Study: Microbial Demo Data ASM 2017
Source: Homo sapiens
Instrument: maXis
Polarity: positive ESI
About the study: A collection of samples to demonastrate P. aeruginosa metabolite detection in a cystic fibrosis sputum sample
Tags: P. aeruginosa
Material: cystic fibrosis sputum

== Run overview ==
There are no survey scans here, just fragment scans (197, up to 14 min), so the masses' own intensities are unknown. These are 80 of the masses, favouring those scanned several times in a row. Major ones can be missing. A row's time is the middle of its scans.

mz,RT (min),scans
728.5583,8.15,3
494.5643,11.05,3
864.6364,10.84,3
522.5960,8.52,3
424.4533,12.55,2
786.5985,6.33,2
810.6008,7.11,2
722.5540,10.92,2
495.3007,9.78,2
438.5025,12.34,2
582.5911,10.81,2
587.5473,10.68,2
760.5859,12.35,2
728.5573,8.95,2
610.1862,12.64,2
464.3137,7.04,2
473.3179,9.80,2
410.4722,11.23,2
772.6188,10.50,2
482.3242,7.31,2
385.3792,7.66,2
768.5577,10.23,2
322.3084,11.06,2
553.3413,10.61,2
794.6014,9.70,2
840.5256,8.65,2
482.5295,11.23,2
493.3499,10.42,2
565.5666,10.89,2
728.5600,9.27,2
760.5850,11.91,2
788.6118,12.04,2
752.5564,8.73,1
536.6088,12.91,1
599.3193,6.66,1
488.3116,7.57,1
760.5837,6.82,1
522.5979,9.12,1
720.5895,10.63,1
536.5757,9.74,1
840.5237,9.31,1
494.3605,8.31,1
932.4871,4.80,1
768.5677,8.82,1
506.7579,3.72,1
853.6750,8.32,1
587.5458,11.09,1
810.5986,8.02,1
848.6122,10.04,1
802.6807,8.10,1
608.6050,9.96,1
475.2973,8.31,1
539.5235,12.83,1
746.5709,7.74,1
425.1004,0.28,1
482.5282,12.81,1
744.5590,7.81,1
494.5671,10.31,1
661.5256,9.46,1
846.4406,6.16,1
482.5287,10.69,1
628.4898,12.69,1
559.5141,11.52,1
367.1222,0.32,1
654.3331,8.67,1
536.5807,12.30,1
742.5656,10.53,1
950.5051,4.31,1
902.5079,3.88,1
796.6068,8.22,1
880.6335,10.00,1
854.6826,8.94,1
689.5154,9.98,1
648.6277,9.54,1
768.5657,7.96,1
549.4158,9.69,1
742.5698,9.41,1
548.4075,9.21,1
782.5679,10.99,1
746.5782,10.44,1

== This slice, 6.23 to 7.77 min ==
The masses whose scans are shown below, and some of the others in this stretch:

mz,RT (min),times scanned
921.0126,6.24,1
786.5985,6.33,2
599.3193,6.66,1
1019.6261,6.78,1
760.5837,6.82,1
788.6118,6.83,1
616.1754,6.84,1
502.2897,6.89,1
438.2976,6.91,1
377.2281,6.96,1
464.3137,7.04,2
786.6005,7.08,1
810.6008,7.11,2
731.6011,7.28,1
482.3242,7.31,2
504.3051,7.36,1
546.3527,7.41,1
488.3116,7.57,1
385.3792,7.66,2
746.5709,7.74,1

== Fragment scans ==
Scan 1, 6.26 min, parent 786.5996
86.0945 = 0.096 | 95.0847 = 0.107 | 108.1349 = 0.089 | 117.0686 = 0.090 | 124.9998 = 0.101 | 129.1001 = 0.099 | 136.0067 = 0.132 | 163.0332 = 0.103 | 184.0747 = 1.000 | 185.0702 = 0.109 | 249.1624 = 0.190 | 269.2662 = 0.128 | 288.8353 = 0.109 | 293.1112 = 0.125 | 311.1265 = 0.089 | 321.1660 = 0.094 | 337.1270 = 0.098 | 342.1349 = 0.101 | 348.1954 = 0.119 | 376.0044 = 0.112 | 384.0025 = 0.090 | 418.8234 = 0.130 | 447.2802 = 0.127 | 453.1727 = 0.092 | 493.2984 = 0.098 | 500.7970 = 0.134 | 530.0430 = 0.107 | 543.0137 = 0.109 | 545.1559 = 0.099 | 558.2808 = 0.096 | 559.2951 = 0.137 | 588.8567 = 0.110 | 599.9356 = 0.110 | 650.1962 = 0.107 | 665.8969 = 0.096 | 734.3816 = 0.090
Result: Ion formula probably C44H85NO8P+.

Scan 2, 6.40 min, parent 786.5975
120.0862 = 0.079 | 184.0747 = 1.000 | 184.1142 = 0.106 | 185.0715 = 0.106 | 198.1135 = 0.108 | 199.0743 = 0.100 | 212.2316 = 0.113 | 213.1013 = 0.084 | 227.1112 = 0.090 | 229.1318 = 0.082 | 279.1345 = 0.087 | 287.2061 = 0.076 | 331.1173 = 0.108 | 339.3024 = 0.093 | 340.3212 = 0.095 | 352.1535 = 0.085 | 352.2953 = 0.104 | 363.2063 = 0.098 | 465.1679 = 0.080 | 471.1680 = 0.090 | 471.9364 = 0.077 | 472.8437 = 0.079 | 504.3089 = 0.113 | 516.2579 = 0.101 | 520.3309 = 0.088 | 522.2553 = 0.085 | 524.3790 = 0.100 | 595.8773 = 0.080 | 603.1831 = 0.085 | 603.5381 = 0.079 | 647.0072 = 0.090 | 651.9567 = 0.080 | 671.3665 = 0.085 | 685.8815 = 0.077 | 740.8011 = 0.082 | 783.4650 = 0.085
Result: Ion formula probably C44H85NO8P+.

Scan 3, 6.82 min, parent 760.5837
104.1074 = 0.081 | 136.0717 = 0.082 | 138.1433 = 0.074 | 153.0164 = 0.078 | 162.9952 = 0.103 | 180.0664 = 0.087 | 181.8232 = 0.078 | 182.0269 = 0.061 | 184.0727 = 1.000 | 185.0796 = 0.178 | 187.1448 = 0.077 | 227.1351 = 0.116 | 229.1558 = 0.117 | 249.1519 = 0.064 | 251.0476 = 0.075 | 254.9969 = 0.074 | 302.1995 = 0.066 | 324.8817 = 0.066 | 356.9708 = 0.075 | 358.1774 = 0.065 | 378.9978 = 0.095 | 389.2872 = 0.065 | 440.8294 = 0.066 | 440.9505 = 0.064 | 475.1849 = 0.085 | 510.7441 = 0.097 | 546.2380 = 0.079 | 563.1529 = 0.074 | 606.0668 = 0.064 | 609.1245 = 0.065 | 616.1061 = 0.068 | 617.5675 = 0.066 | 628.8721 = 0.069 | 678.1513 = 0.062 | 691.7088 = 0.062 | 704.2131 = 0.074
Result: Ion C42H83NO8P+, likely [M+H]+ of C42H82NO8P; structure open. Likely class: Glycerophospholipids.
Peak assignments: 104.1074 C5H14NO+; 180.0664 C9H10NO3+; 251.0476 C12H12O4P+; 358.1774 C17H29NO5P+

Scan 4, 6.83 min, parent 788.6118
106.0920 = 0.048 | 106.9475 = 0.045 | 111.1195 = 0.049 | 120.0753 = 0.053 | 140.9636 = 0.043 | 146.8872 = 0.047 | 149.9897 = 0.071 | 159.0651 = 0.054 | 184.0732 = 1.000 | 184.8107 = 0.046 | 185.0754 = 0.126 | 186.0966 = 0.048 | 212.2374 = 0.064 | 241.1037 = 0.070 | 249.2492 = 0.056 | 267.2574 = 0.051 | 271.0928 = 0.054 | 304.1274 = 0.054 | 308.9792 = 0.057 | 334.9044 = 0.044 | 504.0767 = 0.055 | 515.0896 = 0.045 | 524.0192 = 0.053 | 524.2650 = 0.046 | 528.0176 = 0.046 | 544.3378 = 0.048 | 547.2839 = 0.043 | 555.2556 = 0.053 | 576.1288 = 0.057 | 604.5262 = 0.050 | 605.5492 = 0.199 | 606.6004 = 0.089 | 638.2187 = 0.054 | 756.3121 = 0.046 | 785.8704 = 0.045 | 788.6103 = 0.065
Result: Likely the lipid PC 36:1 (C44H86NO8P, [M+H]+).
Peak assignments: 159.0651 C7H11O4+; 212.2374 C14H30N+; 605.5492 C39H73O4+ (C5H14NO4P lost); 788.6103 C44H87NO8P+ precursor

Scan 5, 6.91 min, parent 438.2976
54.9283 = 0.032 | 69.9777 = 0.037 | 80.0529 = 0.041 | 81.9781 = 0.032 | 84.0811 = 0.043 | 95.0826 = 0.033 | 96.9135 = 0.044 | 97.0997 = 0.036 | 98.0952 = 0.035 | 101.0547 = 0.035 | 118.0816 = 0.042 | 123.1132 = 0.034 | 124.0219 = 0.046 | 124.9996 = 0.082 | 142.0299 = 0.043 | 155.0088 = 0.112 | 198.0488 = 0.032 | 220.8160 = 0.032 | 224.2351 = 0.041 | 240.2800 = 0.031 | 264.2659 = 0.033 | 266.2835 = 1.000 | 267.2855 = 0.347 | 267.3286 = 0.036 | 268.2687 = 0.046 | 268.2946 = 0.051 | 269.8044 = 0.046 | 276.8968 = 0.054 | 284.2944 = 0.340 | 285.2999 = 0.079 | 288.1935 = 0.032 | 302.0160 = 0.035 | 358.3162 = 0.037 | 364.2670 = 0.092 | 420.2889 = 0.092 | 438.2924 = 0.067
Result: Ion C21H45NO6P+, likely [M+H]+ of C21H44NO6P; structure open. Likely class: Glycerophospholipids.
Peak assignments: 84.0811 C5H10N+; 124.9996 C2H6O4P+; 266.2835 C18H36N+ (C3H9O6P lost); 284.2944 C18H38NO+ (C3H7O5P lost)

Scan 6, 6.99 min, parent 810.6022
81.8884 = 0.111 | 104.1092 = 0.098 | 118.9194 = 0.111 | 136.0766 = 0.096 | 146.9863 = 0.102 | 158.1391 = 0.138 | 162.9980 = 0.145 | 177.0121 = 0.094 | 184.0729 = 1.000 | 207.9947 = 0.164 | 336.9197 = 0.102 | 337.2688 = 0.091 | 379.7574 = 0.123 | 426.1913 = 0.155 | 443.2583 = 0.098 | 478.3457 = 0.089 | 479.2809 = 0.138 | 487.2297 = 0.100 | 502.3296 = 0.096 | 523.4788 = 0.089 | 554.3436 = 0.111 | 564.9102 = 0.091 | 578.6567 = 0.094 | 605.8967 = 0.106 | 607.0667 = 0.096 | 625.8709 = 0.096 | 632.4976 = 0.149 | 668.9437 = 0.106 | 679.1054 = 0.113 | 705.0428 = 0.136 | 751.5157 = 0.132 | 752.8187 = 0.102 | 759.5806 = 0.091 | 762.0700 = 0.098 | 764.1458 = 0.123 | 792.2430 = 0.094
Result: Likely the lipid PC 38:4 (C46H84NO8P, [M+H]+).

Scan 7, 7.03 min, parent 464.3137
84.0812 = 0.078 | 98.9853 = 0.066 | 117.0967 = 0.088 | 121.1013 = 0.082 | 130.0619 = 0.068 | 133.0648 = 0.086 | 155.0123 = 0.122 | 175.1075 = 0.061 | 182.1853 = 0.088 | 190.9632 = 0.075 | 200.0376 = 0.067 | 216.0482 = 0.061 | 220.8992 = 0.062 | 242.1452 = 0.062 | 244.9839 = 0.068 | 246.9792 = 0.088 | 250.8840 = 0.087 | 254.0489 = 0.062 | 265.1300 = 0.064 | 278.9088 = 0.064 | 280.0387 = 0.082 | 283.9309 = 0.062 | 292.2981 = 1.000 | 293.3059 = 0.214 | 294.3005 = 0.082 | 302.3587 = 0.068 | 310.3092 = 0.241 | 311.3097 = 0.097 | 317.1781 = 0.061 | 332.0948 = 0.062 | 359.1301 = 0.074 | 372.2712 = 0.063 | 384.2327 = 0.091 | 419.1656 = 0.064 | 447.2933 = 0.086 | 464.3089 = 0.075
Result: The ion is C23H47NO6P+.

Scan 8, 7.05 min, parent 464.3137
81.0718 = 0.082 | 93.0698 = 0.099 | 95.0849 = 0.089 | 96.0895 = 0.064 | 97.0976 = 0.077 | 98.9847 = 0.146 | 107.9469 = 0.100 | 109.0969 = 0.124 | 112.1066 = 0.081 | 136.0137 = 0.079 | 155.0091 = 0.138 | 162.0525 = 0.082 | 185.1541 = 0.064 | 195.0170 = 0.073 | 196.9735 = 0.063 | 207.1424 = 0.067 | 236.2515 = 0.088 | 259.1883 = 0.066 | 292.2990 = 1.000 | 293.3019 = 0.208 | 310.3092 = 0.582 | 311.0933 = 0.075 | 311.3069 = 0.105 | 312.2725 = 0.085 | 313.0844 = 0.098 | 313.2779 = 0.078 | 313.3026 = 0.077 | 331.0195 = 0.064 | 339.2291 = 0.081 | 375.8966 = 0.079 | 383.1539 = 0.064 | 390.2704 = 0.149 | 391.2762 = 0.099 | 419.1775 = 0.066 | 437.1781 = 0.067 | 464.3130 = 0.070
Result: A weak lead: LPE O-18:2, C23H46NO6P, [M+H]+.

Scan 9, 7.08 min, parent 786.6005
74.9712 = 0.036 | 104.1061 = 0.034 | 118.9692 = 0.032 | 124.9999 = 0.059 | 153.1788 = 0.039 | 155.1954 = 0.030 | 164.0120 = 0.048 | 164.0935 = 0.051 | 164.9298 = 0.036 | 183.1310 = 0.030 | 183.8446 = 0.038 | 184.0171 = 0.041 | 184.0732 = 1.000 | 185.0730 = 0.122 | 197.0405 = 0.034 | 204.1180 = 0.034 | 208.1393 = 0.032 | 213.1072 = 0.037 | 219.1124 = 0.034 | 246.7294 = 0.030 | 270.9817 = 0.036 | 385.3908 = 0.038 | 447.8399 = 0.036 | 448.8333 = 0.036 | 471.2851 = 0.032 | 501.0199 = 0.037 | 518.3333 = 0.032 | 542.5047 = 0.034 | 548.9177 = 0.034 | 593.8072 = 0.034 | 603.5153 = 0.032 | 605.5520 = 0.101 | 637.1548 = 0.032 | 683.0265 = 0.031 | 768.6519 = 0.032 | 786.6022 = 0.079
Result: The ion is C44H85NO8P+. Likely class: Glycerophospholipids.
Peak assignments: 124.9999 C2H6O4P+; 605.5520 C39H73O4+ (C5H12NO4P lost); 786.6022 C44H85NO8P+ precursor

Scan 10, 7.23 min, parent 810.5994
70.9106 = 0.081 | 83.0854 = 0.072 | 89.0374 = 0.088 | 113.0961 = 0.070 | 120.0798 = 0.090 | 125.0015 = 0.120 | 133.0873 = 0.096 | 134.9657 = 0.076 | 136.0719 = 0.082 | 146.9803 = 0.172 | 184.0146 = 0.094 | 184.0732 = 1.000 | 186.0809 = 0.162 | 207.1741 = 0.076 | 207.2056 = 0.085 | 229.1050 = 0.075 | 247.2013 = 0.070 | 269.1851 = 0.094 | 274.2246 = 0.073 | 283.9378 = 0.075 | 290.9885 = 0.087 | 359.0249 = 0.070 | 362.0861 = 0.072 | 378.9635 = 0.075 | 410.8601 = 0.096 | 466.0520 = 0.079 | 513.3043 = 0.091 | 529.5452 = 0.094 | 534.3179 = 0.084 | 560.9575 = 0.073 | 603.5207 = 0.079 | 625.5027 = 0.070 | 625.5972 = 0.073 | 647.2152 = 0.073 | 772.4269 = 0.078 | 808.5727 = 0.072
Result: Ion C46H85NO8P+, likely [M+H]+ of C46H84NO8P; structure open. Likely class: Glycerophospholipids.
Peak assignments: 83.0854 C6H11+; 113.0961 C7H13O+; 120.0798 C8H10N+; 207.1741 C14H23O+; 534.3179 C26H49NO8P+

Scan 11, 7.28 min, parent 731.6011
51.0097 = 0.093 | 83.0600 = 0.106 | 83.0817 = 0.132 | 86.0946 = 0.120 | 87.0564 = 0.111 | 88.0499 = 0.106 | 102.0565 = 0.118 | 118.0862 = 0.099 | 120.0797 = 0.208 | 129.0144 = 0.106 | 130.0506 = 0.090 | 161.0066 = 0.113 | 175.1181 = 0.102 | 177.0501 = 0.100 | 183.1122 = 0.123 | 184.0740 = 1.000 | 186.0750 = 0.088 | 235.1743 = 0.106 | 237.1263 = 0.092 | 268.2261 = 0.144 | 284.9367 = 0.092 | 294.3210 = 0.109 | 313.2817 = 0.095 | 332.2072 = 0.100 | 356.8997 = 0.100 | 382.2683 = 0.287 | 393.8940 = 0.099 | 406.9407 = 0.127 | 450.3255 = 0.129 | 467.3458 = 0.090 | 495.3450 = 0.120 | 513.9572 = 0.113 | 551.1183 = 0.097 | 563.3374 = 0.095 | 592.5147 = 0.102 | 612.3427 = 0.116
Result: Ion formula probably C41H84N2O6P+.

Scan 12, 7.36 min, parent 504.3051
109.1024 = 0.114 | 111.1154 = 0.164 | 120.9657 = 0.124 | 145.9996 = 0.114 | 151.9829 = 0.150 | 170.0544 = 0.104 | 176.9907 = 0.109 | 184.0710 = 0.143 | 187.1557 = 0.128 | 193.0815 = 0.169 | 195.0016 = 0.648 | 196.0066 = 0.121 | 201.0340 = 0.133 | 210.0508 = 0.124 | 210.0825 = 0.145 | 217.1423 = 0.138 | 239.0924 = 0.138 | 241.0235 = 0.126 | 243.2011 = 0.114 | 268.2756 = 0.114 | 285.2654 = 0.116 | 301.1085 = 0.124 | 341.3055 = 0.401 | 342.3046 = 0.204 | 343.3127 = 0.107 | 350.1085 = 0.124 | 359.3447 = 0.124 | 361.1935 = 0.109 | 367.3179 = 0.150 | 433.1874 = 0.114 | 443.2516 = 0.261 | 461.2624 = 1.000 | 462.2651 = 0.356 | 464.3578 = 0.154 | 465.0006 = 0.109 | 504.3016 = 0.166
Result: The ion is C23H48NNaO7P+.

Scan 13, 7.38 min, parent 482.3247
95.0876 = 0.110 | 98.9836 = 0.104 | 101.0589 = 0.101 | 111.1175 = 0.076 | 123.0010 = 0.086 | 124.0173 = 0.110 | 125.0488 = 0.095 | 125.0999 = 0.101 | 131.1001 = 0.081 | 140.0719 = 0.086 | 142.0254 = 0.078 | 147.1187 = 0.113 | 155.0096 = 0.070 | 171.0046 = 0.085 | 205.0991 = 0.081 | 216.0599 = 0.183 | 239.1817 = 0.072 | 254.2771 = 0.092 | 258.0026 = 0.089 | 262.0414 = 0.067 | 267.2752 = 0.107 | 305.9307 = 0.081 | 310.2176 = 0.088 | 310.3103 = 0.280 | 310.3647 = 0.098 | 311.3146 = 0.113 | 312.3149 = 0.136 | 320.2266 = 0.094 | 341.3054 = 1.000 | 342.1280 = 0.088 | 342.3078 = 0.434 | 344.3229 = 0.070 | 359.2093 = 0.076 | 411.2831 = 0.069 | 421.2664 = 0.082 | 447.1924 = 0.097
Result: A weak lead: LPE 18:0, C23H48NO7P, [M+H]+. This ion alone may not settle the call.
Peak assignments: 98.9836 H4O4P+; 101.0589 C5H9O2+; 111.1175 C8H15+; 142.0254 C2H9NO4P+; 155.0096 C3H8O5P+; 171.0046 C3H8O6P+; 205.0991 C9H18O3P+; 310.3103 C20H40NO+ (C3H9O6P lost); 341.3054 C21H41O3+ (C2H8NO4P lost)

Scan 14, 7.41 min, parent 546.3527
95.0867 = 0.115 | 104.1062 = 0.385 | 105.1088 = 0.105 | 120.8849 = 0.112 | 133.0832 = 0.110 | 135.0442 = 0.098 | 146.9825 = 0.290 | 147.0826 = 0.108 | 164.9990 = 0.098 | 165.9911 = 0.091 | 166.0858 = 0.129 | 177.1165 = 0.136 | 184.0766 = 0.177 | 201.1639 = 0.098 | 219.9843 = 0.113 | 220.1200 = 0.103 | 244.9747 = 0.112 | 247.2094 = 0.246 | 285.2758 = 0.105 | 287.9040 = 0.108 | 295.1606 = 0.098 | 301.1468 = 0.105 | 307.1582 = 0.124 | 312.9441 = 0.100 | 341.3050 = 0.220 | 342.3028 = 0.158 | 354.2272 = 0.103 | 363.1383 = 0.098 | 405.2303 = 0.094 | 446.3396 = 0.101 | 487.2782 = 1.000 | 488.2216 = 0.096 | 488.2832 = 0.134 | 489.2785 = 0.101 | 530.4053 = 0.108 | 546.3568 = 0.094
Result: A weak lead: LPC 18:0, C26H54NO7P, [M+Na]+.

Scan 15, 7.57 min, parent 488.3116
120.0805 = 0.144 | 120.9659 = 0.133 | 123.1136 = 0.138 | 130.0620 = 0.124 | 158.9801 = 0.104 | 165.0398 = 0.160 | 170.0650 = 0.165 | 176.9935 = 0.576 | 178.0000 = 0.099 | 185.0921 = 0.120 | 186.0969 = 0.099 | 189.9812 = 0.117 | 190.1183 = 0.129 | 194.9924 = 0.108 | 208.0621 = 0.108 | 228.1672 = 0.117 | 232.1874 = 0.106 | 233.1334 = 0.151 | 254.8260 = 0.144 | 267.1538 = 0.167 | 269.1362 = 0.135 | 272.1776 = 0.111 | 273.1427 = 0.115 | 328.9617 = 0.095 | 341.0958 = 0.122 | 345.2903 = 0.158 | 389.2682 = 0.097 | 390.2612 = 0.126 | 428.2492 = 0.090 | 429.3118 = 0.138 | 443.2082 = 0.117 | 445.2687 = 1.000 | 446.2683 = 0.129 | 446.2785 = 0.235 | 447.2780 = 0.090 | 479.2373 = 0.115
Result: A weak lead: LPE O-18:1, C23H48NO6P, [M+Na]+.

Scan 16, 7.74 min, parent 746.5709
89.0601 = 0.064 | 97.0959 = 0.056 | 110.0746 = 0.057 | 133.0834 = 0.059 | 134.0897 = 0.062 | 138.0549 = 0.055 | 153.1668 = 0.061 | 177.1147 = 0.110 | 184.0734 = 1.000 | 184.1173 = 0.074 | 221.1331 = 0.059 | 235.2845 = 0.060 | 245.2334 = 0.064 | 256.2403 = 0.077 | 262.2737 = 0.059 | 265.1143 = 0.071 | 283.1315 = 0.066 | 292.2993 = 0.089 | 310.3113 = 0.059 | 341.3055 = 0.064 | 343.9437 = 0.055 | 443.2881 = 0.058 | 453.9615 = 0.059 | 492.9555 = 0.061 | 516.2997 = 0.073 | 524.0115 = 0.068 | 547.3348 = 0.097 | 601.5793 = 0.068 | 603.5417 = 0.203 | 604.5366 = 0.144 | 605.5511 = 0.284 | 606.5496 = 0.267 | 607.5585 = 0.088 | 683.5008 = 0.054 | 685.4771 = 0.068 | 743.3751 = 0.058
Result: Ion formula probably C41H81NO8P+. Likely class: Glycerophospholipids.
Peak assignments: 138.0549 C7H8NO2+; 221.1331 C17H17+; 283.1315 C11H24O6P+; 292.2993 C20H38N+; 310.3113 C20H40NO+; 341.3055 C21H41O3+; 605.5511 C39H73O4+ (C2H8NO4P lost); 683.5008 C39H72O7P+

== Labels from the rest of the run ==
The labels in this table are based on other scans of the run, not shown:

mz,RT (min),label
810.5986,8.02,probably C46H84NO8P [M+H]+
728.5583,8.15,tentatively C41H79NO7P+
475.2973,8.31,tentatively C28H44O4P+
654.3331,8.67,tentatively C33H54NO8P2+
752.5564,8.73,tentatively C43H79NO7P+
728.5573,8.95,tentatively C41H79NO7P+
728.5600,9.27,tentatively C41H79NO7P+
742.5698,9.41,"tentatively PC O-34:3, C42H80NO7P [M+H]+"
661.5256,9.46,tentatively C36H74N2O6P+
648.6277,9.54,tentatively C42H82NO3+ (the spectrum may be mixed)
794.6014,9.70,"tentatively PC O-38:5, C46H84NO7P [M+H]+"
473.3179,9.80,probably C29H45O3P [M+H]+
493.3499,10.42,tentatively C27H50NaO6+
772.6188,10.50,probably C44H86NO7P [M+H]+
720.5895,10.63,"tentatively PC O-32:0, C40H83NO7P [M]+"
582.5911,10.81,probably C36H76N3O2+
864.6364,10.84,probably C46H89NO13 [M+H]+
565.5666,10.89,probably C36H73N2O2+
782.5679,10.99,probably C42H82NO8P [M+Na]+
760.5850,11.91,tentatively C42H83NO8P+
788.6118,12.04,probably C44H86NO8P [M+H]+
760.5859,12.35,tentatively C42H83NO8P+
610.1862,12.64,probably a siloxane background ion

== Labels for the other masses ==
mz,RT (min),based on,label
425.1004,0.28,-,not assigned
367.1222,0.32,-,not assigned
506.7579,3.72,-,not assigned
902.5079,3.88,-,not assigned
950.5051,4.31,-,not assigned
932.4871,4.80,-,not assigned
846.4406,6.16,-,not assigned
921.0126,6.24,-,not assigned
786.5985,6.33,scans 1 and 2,tentatively C44H85NO8P+
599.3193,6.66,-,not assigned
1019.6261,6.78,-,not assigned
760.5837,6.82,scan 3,probably C42H82NO8P [M+H]+
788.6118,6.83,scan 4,"likely PC 36:1, C44H86NO8P [M+H]+"
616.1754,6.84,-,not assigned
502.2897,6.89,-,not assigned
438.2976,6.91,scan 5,probably C21H44NO6P [M+H]+
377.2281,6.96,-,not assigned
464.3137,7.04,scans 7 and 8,"tentatively LPE O-18:2, C23H46NO6P [M+H]+"
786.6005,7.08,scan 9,C44H85NO8P+
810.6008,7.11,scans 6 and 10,"likely PC 38:4, C46H84NO8P [M+H]+"
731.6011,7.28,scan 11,tentatively C41H84N2O6P+
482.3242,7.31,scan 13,"tentatively LPE 18:0, C23H48NO7P [M+H]+"
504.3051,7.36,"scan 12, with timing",probably [M+Na]+ of the molecule that gives 482.3242 (tentatively LPE 18:0)
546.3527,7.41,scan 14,"tentatively LPC 18:0, C26H54NO7P [M+Na]+"
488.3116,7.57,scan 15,"tentatively LPE O-18:1, C23H48NO6P [M+Na]+"
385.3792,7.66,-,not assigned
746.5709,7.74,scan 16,tentatively C41H81NO8P+
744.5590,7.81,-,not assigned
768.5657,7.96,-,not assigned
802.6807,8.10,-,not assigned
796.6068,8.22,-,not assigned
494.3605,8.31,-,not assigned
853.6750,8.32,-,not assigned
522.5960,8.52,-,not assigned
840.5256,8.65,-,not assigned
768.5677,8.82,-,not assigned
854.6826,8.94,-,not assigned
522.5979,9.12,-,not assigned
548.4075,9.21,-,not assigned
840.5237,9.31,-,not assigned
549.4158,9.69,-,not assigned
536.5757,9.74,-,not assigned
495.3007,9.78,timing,probably [M+Na]+ of the molecule that gives 473.3179 (C29H45O3P)
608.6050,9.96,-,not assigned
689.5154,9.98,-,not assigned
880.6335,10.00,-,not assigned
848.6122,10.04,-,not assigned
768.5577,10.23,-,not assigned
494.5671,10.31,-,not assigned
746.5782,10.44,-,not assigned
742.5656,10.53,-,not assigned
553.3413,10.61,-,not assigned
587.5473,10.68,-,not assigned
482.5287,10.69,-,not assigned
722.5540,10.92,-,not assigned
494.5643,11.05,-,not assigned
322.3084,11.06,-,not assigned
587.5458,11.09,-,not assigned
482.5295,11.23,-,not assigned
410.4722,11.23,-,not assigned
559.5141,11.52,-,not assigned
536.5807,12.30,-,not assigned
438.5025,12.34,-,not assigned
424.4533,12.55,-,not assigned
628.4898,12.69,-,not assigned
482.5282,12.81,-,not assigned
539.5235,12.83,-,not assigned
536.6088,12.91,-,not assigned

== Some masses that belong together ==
- At 7.31 min, 2 masses probably come from one molecule, tentatively LPE 18:0 (C23H48NO7P): 482.3242 [M+H]+ and 504.3051 [M+Na]+.
- At 9.80 min, 2 masses probably come from one molecule, C29H45O3P: 473.3179 [M+H]+ and 495.3007 [M+Na]+.